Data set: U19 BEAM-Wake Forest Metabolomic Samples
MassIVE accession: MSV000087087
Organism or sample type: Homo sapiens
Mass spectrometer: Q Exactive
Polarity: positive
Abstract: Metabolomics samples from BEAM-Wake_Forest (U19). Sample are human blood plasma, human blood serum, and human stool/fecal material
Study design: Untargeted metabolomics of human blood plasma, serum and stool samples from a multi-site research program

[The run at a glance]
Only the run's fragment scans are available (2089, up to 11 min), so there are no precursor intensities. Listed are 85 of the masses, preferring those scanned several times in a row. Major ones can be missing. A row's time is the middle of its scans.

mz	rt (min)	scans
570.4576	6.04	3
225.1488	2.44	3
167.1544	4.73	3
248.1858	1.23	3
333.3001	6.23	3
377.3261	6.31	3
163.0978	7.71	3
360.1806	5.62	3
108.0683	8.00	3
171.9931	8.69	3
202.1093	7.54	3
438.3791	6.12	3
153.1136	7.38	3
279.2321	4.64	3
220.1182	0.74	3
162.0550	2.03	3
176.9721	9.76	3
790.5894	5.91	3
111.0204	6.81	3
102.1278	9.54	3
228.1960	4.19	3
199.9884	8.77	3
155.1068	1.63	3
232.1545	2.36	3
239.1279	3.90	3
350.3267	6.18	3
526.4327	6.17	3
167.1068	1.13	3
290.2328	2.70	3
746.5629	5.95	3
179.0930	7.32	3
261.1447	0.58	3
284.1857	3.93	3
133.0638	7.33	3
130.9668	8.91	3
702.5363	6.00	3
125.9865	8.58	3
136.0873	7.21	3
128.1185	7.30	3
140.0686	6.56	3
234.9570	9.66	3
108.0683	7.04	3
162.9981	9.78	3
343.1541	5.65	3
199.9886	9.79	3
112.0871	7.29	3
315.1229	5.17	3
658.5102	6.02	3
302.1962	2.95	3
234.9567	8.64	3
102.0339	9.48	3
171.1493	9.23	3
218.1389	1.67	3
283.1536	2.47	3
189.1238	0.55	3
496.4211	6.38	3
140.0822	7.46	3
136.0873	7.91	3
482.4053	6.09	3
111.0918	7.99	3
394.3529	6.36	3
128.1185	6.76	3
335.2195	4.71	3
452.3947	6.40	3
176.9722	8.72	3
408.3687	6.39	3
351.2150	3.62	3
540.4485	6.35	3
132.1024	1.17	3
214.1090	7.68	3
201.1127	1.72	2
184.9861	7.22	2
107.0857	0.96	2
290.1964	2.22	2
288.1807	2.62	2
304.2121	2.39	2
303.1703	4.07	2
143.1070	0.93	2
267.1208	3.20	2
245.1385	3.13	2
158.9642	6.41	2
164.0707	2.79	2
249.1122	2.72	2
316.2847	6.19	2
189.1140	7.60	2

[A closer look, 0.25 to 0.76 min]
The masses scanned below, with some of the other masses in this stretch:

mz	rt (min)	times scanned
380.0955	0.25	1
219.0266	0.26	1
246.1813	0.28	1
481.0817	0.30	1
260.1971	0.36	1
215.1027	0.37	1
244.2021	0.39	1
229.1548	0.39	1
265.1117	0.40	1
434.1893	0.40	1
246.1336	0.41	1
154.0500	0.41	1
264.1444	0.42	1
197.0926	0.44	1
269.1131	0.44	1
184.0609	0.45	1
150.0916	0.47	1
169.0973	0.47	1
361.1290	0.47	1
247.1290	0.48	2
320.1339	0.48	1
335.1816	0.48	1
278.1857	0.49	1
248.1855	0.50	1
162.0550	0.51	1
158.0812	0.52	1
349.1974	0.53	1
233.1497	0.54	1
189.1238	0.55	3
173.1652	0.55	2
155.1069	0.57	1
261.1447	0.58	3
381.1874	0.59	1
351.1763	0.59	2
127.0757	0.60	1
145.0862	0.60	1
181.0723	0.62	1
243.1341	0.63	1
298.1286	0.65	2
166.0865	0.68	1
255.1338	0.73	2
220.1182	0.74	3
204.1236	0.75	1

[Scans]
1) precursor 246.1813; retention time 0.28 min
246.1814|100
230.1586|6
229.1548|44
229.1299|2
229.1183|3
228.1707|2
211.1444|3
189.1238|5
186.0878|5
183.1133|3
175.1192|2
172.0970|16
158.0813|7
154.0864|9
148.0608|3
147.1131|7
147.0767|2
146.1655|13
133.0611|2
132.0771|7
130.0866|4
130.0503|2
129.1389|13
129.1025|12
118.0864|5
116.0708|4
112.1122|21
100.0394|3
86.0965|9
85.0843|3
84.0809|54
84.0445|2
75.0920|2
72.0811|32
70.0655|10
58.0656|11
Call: Likely formula C11H23N3O3 ([M+H]+, ion C11H24N3O3+). Estimated probability 0.98. Likely class: Carboxylic acids and derivatives.
Candidates for C11H23N3O3 [M+H]+, with the chance of each:
  45% N8-succinylspermidine, NCCCNCCCCNC(=O)CCC(=O)O
  55% none of these
Peak formulas, by exact mass:
  58.0656 C3H8N+
  70.0655 C4H8N+
  72.0811 C4H10N+
  75.0920 C3H11N2+
  84.0445 C4H6NO+
  84.0809 C5H10N+
  86.0965 C5H12N+
  100.0394 C4H6NO2+
  112.1122 C7H14N+
  116.0708 C5H10NO2+
  118.0864 C5H12NO2+
  129.1025 C6H13N2O+
  129.1389 C7H17N2+
  130.0503 C5H8NO3+
  130.0866 C6H12NO2+
  132.0771 C4H10N3O2+
  146.1655 C7H20N3+
  147.0767 C5H11N2O3+
  147.1131 C6H15N2O2+
  154.0864 C8H12NO2+
  158.0813 C7H12NO3+
  172.0970 C8H14NO3+
  183.1133 C9H15N2O2+
  189.1238 C8H17N2O3+
  211.1444 C11H19N2O2+
  228.1707 C11H22N3O2+
  229.1548 C11H21N2O3+
  246.1814 C11H24N3O3+ (precursor)

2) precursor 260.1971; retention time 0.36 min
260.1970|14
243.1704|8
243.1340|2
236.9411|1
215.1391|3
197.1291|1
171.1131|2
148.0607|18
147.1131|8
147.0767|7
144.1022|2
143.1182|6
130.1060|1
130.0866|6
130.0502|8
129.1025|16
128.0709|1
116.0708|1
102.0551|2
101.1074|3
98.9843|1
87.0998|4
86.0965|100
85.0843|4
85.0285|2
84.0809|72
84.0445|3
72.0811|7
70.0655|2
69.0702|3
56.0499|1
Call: Likely formula C12H25N3O3 ([M+H]+, ion C12H26N3O3+). Estimated probability 0.99.
Candidates for C12H25N3O3 [M+H]+, with the chance of each:
  17% isoleucyl-lysine, CCC(C)C(N)C(=O)NC(CCCCN)C(=O)O
  10% leucyllysine, CC(C)CC(N)C(=O)NC(CCCCN)C(=O)O
  4% H-Lys-Leu-OH, CC(C)CC(NC(=O)C(N)CCCCN)C(=O)O
  4% Lysyl-Isoleucine, CCC(C)C(NC(=O)C(N)CCCCN)C(=O)O
  65% none of these
Peak formulas, by exact mass:
  72.0811 C4H10N+
  84.0809 C5H10N+
  86.0965 C5H12N+
  129.1025 C6H13N2O+
  130.0502 C5H8NO3+
  130.0866 C6H12NO2+
  143.1182 C7H15N2O+
  147.0767 C5H11N2O3+
  147.1131 C6H15N2O2+
  243.1704 C12H23N2O3+
  260.1970 C12H26N3O3+ (precursor)

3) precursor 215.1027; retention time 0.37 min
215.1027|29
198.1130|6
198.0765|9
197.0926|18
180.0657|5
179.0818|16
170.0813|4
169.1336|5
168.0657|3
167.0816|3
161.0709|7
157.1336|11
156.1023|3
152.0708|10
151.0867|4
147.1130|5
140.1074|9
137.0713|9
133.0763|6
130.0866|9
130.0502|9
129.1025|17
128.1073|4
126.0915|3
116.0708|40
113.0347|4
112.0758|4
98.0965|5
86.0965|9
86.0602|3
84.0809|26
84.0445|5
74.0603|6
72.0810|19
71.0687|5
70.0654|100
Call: Likely formula C9H14N2O4 ([M+H]+, ion C9H15N2O4+). Estimated probability 0.82. Likely class: Carboxylic acids and derivatives.
Peak formulas, by exact mass:
  70.0654 C4H8N+
  72.0810 C4H10N+
  74.0603 C3H8NO+
  84.0445 C4H6NO+
  84.0809 C5H10N+
  86.0965 C5H12N+
  98.0965 C6H12N+
  112.0758 C6H10NO+
  116.0708 C5H10NO2+
  129.1025 C6H13N2O+
  130.0502 C5H8NO3+
  130.0866 C6H12NO2+
  133.0763 C8H9N2+
  137.0713 C7H9N2O+
  140.1074 C8H14NO+
  152.0708 C8H10NO2+
  161.0709 C9H9N2O+
  170.0813 C8H12NO3+
  179.0818 C9H11N2O2+
  180.0657 C9H10NO3+
  197.0926 C9H13N2O3+
  198.0765 C9H12NO4+
  215.1027 C9H15N2O4+ (precursor)

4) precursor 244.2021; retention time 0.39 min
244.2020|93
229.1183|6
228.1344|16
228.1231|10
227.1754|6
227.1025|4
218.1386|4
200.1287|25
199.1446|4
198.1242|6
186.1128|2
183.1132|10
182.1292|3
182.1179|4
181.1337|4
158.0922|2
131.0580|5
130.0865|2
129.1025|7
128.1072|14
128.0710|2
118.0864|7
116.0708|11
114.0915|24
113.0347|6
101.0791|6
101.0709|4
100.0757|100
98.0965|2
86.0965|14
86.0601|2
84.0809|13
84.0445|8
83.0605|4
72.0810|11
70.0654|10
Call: Likely formula C12H25N3O2 ([M+H]+, ion C12H26N3O2+). Estimated probability 0.93. Likely class: Carboxylic acids and derivatives.
Candidates for C12H25N3O2 [M+H]+, with the chance of each:
  17% CCC(=O)NCCCCNCCCNC(C)=O (in silico)
  4% CCC(=O)NCCCNCCCCNC(C)=O (in silico)
  79% none of these
Peak formulas, by exact mass:
  70.0654 C4H8N+
  72.0810 C4H10N+
  84.0445 C4H6NO+
  84.0809 C5H10N+
  86.0965 C5H12N+
  100.0757 C5H10NO+
  113.0347 C4H5N2O2+
  114.0915 C6H12NO+
  116.0708 C5H10NO2+
  118.0864 C5H12NO2+
  128.1072 C7H14NO+
  129.1025 C6H13N2O+
  181.1337 C10H17N2O+
  199.1446 C10H19N2O2+
  227.1754 C12H23N2O2+
  244.2020 C12H26N3O2+ (precursor)

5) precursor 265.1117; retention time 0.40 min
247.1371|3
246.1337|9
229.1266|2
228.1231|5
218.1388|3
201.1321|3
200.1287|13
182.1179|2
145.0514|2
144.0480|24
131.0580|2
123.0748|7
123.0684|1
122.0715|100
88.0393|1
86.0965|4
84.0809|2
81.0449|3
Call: The ion is C12H17N4OS+. Estimated probability 1.00. Likely class: Diazines.
Peak formulas, by exact mass:
  122.0715 C6H8N3+
  144.0480 C6H10NOS+

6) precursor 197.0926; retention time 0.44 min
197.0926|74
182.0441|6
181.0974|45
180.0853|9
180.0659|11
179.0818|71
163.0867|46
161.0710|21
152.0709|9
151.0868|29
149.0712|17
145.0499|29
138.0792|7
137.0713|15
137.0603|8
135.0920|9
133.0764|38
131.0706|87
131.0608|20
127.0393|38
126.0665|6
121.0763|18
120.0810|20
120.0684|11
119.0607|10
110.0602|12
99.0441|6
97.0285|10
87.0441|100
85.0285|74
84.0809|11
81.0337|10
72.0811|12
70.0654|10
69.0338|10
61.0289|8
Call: The ion is best explained as C9H13N2O3+.
Peak formulas, by exact mass:
  61.0289 C2H5O2+
  69.0338 C4H5O+
  70.0654 C4H8N+
  72.0811 C4H10N+
  81.0337 C5H5O+
  84.0809 C5H10N+
  85.0285 C4H5O2+
  87.0441 C4H7O2+
  97.0285 C5H5O2+
  99.0441 C5H7O2+
  110.0602 C6H8NO+
  119.0607 C7H7N2+
  120.0684 C7H8N2+•
  120.0810 C8H10N+
  121.0763 C7H9N2+
  127.0393 C6H7O3+
  131.0608 C8H7N2+
  131.0706 C6H11O3+
  133.0764 C8H9N2+
  135.0920 C8H11N2+
  137.0603 C8H9O2+
  137.0713 C7H9N2O+
  149.0712 C8H9N2O+
  151.0868 C8H11N2O+
  152.0709 C8H10NO2+
  161.0710 C9H9N2O+
  179.0818 C9H11N2O2+
  180.0659 C9H10NO3+
  197.0926 C9H13N2O3+ (precursor)

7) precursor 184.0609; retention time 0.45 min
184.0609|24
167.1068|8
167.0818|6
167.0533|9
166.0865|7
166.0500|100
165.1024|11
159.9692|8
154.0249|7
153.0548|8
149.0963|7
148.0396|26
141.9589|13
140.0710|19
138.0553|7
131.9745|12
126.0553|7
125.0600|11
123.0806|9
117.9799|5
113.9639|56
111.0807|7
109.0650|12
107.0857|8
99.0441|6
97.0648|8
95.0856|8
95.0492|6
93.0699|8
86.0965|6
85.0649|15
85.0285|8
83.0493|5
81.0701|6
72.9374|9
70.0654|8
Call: Likely formula C8H9NO4 ([M+H]+, ion C8H10NO4+). Estimated probability 0.74.
Peak formulas, by exact mass:
  70.0654 C4H8N+
  81.0701 C6H9+
  83.0493 C5H7O+
  85.0285 C4H5O2+
  85.0649 C5H9O+
  93.0699 C7H9+
  95.0492 C6H7O+
  97.0648 C6H9O+
  99.0441 C5H7O2+
  109.0650 C7H9O+
  125.0600 C7H9O2+
  126.0553 C6H8NO2+
  138.0553 C7H8NO2+
  140.0710 C7H10NO2+
  148.0396 C8H6NO2+
  166.0500 C8H8NO3+
  184.0609 C8H10NO4+ (precursor)

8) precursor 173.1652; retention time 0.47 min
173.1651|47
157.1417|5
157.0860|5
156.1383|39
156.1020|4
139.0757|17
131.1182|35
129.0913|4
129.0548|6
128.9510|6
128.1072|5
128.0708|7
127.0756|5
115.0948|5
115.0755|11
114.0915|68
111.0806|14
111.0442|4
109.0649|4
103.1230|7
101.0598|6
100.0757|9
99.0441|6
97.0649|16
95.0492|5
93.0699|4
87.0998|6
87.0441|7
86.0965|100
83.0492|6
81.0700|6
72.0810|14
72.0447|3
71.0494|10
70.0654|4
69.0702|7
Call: Likely formula C9H20N2O ([M+H]+, ion C9H21N2O+). Estimated probability 0.95.
Candidates for C9H20N2O [M+H]+, with the chance of each:
  10% N-(5-aminopentyl)butanamide, CCCC(=O)NCCCCCN (in silico)
  9% N-(5-aminopentyl)-2-methylpropanamide, CC(C)C(=O)NCCCCCN
  81% none of these
Peak formulas, by exact mass:
  69.0702 C5H9+
  70.0654 C4H8N+
  71.0494 C4H7O+
  72.0810 C4H10N+
  81.0700 C6H9+
  83.0492 C5H7O+
  86.0965 C5H12N+
  95.0492 C6H7O+
  100.0757 C5H10NO+
  103.1230 C5H15N2+
  114.0915 C6H12NO+
  128.1072 C7H14NO+
  131.1182 C6H15N2O+
  156.1383 C9H18NO+
  173.1651 C9H21N2O+ (precursor)

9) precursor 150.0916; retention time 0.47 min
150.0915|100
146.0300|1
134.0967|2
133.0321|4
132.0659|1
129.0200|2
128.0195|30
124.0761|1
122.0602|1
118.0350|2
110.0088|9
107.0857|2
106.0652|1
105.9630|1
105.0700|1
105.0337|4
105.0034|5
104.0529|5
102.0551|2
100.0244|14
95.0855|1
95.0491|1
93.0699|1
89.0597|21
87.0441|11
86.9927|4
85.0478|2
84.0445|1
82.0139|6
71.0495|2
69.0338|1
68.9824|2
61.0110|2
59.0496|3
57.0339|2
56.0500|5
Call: Best ion formula, uncertain: C9H12NO+. Possibly formed in the source.

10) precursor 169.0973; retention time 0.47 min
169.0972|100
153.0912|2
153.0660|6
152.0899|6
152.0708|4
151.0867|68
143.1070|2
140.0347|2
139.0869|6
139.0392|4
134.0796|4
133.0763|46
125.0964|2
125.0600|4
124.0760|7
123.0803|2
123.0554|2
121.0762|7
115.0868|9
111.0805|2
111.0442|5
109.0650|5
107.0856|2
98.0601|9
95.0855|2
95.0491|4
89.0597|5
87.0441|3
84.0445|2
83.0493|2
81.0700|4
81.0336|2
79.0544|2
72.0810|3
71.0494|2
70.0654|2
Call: Likely formula C8H12N2O2 ([M+H]+, ion C8H13N2O2+). Estimated probability 0.91.
Candidates for C8H12N2O2 [M+H]+, with the chance of each:
  30% 2-[5-(2-hydroxyethyl)pyrazin-2-yl]ethanol, OCCc1cnc(CCO)cn1
  11% 2-[3-(2-hydroxyethyl)pyrazin-2-yl]ethanol, OCCc1nccnc1CCO
  59% none of these
Peak formulas, by exact mass:
  81.0700 C6H9+
  95.0491 C6H7O+
  98.0601 C5H8NO+
  109.0650 C7H9O+
  111.0442 C6H7O2+
  115.0868 C5H11N2O+
  121.0762 C7H9N2+
  124.0760 C7H10NO+
  125.0600 C7H9O2+
  133.0763 C8H9N2+
  139.0869 C7H11N2O+
  151.0867 C8H11N2O+
  152.0708 C8H10NO2+
  153.0660 C7H9N2O2+
  169.0972 C8H13N2O2+ (precursor)

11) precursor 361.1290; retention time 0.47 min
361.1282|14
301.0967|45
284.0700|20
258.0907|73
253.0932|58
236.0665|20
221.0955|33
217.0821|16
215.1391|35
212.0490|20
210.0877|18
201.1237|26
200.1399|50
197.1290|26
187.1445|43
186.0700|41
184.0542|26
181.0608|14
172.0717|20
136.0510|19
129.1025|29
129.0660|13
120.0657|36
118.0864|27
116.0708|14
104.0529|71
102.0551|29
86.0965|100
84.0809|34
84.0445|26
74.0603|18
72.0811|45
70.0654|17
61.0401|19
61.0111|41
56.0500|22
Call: Low-mass fragments fit 172.0717 C6H10N3O3+, 129.1025 C6H13N2O+, 129.0660 C5H9N2O2+, 120.0657 C4H10NO3+, 118.0864 C5H12NO2+, 116.0708 C5H10NO2+, 102.0551 C4H8NO2+, 86.0965 C5H12N+, 84.0809 C5H10N+, 84.0445 C4H6NO+, 74.0603 C3H8NO+, 72.0811 C4H10N+, 70.0654 C4H8N+, 56.0500 C3H6N+.

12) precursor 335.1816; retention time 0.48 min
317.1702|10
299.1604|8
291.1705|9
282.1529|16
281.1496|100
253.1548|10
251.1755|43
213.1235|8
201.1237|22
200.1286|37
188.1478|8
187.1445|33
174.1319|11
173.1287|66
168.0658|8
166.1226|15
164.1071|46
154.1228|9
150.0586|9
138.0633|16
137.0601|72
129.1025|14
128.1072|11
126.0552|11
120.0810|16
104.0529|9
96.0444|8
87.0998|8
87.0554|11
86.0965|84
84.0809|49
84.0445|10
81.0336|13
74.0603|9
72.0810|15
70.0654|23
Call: Best ion formula, uncertain: C14H27N2O7+. Another ion of the same compound would help confirm this. Estimated probability 0.74.
Peak formulas, by exact mass:
  70.0654 C4H8N+
  72.0810 C4H10N+
  74.0603 C3H8NO+
  81.0336 C5H5O+
  84.0445 C4H6NO+
  84.0809 C5H10N+
  86.0965 C5H12N+
  87.0554 C3H7N2O+
  96.0444 C5H6NO+
  120.0810 C8H10N+
  126.0552 C6H8NO2+
  128.1072 C7H14NO+
  129.1025 C6H13N2O+
  137.0601 C8H9O2+
  154.1228 C9H16NO+
  164.1071 C10H14NO+
  166.1226 C10H16NO+
  168.0658 C8H10NO3+
  173.1287 C8H17N2O2+
  187.1445 C9H19N2O2+
  200.1286 C10H18NO3+
  201.1237 C9H17N2O3+
  213.1235 C10H17N2O3+
  253.1548 C13H21N2O3+
  281.1496 C14H21N2O4+
  299.1604 C14H23N2O5+
  317.1702 C14H25N2O6+

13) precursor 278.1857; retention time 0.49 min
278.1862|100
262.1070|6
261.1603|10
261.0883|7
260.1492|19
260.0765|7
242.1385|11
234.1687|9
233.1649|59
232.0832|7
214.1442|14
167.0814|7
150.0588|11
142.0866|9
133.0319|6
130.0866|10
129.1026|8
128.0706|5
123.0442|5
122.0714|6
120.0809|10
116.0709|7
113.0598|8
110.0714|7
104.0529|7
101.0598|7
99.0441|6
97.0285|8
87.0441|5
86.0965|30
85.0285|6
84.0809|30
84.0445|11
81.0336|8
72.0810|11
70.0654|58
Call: Tentative formulas, best first: C15H24N3O2+ 0.68. If C15H24N3O2+: fragment formulas: 261.1603 C15H21N2O2+, 233.1649 C14H21N2O+, 167.0814 C8H11N2O2+, 142.0866 C7H12NO2+, 130.0866 C6H12NO2+, 129.1026 C6H13N2O+, 128.0706 C6H10NO2+, 123.0442 C7H7O2+, 122.0714 C6H8N3+, 120.0809 C8H10N+, 116.0709 C5H10NO2+, 113.0598 C6H9O2+, 110.0714 C5H8N3+, 101.0598 C5H9O2+, 99.0441 C5H7O2+, 97.0285 C5H5O2+, 87.0441 C4H7O2+, 86.0965 C5H12N+, 85.0285 C4H5O2+, 84.0809 C5H10N+, 84.0445 C4H6NO+, 81.0336 C5H5O+, 72.0810 C4H10N+, 70.0654 C4H8N+. Mass differences fit NH3 to 261.1603, CH3NO to 233.1649.

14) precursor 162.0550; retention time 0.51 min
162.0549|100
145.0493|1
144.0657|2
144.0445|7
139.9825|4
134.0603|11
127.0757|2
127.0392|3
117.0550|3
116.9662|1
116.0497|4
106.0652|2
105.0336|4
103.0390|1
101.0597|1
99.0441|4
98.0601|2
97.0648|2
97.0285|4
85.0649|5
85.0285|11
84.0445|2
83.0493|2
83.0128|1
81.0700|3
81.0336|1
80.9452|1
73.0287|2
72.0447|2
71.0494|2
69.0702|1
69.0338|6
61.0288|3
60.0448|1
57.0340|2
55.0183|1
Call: Level 4: C9H8NO2+.
Peak formulas, by exact mass:
  55.0183 C3H3O+
  57.0340 C3H5O+
  69.0338 C4H5O+
  73.0287 C3H5O2+
  81.0336 C5H5O+
  83.0128 C4H3O2+
  85.0285 C4H5O2+
  97.0285 C5H5O2+
  105.0336 C7H5O+
  106.0652 C7H8N+
  116.0497 C8H6N+
  134.0603 C8H8NO+
  144.0445 C9H6NO+
  162.0549 C9H8NO2+ (precursor)

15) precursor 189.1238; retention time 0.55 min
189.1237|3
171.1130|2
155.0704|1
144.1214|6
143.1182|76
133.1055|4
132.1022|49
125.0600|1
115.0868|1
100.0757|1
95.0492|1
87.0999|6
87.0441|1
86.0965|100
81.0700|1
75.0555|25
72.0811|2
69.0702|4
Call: Likely formula C8H16N2O3 ([M+H]+, ion C8H17N2O3+). Estimated probability 0.96.
Candidates for C8H16N2O3 [M+H]+, with the chance of each:
  15% Gly-Ile, CCC(C)C(NC(=O)CN)C(=O)O
  12% Gly-Leu, CC(C)CC(NC(=O)CN)C(=O)O
  73% none of these
Peak formulas, by exact mass:
  69.0702 C5H9+
  75.0555 C2H7N2O+
  86.0965 C5H12N+
  132.1022 C6H14NO2+
  143.1182 C7H15N2O+
  189.1237 C8H17N2O3+ (precursor)

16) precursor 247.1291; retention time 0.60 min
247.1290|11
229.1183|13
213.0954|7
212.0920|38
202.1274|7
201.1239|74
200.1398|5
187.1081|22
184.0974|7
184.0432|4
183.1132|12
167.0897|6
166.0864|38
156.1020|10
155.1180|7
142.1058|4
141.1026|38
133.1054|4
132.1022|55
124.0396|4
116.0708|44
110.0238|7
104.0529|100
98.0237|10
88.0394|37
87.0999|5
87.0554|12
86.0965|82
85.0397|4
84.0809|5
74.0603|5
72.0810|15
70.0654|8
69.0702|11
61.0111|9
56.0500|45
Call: The ion is C10H19N2O5+. Estimated probability 1.00.
Peak formulas, by exact mass:
  56.0500 C3H6N+
  69.0702 C5H9+
  70.0654 C4H8N+
  72.0810 C4H10N+
  74.0603 C3H8NO+
  84.0809 C5H10N+
  85.0397 C3H5N2O+
  86.0965 C5H12N+
  87.0554 C3H7N2O+
  88.0394 C3H6NO2+
  98.0237 C4H4NO2+
  110.0238 C5H4NO2+
  116.0708 C5H10NO2+
  124.0396 C6H6NO2+
  132.1022 C6H14NO2+
  141.1026 C7H13N2O+
  155.1180 C8H15N2O+
  156.1020 C8H14NO2+
  166.0864 C9H12NO2+
  183.1132 C9H15N2O2+
  184.0974 C9H14NO3+
  187.1081 C8H15N2O3+
  201.1239 C9H17N2O3+
  212.0920 C10H14NO4+
  229.1183 C10H17N2O4+
  247.1290 C10H19N2O5+ (precursor)

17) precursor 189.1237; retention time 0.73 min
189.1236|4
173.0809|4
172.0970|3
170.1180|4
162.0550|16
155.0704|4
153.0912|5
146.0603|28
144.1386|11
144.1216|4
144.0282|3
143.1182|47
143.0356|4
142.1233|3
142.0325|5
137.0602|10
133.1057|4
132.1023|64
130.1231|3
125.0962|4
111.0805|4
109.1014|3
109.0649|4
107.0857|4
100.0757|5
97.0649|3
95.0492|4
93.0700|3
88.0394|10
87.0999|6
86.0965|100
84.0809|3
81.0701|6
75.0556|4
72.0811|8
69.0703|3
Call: Likely formula C8H16N2O3 ([M+H]+, ion C8H17N2O3+). Estimated probability 0.95. Likely class: Carboxylic acids and derivatives.
Peak formulas, by exact mass:
  72.0811 C4H10N+
  75.0556 C2H7N2O+
  81.0701 C6H9+
  86.0965 C5H12N+
  88.0394 C3H6NO2+
  95.0492 C6H7O+
  100.0757 C5H10NO+
  111.0805 C7H11O+
  132.1023 C6H14NO2+
  143.1182 C7H15N2O+
  189.1236 C8H17N2O3+ (precursor)

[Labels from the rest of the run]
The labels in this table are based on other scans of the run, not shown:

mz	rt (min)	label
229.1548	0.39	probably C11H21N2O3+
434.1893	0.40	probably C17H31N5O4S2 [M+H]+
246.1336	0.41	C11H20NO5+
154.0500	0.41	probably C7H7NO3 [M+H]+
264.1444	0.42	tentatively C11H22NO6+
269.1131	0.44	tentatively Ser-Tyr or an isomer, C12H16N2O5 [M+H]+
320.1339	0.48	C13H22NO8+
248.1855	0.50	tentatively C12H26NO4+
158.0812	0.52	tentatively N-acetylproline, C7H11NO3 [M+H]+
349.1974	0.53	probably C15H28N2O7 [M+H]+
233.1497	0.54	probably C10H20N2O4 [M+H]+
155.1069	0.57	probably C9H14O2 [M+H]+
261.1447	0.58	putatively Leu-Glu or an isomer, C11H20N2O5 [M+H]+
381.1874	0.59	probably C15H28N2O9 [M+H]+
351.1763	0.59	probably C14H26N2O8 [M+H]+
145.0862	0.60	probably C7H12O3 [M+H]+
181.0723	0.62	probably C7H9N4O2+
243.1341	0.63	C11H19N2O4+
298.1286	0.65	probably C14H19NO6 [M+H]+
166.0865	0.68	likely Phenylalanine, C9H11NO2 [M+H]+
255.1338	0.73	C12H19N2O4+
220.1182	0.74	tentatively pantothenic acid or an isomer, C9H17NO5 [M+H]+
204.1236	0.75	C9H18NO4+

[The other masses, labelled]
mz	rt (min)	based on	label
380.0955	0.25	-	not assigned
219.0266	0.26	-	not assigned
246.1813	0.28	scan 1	probably C11H23N3O3 [M+H]+
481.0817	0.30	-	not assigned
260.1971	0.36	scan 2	probably C12H25N3O3 [M+H]+
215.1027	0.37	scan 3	probably C9H14N2O4 [M+H]+
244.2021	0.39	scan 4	probably C12H25N3O2 [M+H]+
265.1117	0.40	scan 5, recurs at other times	C12H17N4OS+ (perhaps background, or a peak's tail)
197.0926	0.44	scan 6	C9H13N2O3+
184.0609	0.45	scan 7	probably C8H9NO4 [M+H]+
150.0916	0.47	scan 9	tentatively C9H12NO+
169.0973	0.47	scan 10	probably C8H12N2O2 [M+H]+
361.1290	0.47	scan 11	not assigned
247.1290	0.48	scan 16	C10H19N2O5+
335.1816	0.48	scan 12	tentatively C14H27N2O7+
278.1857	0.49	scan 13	not assigned
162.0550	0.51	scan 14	C9H8NO2+
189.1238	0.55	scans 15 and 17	probably C8H16N2O3 [M+H]+
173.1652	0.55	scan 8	probably C9H20N2O [M+H]+
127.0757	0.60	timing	probably [M+H-H2O]+ of the molecule that gives 145.0862 (C7H12O3)

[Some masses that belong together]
- At 0.60 min, 2 masses probably come from one molecule, C7H12O3: 145.0862 [M+H]+ and 127.0757 [M+H-H2O]+.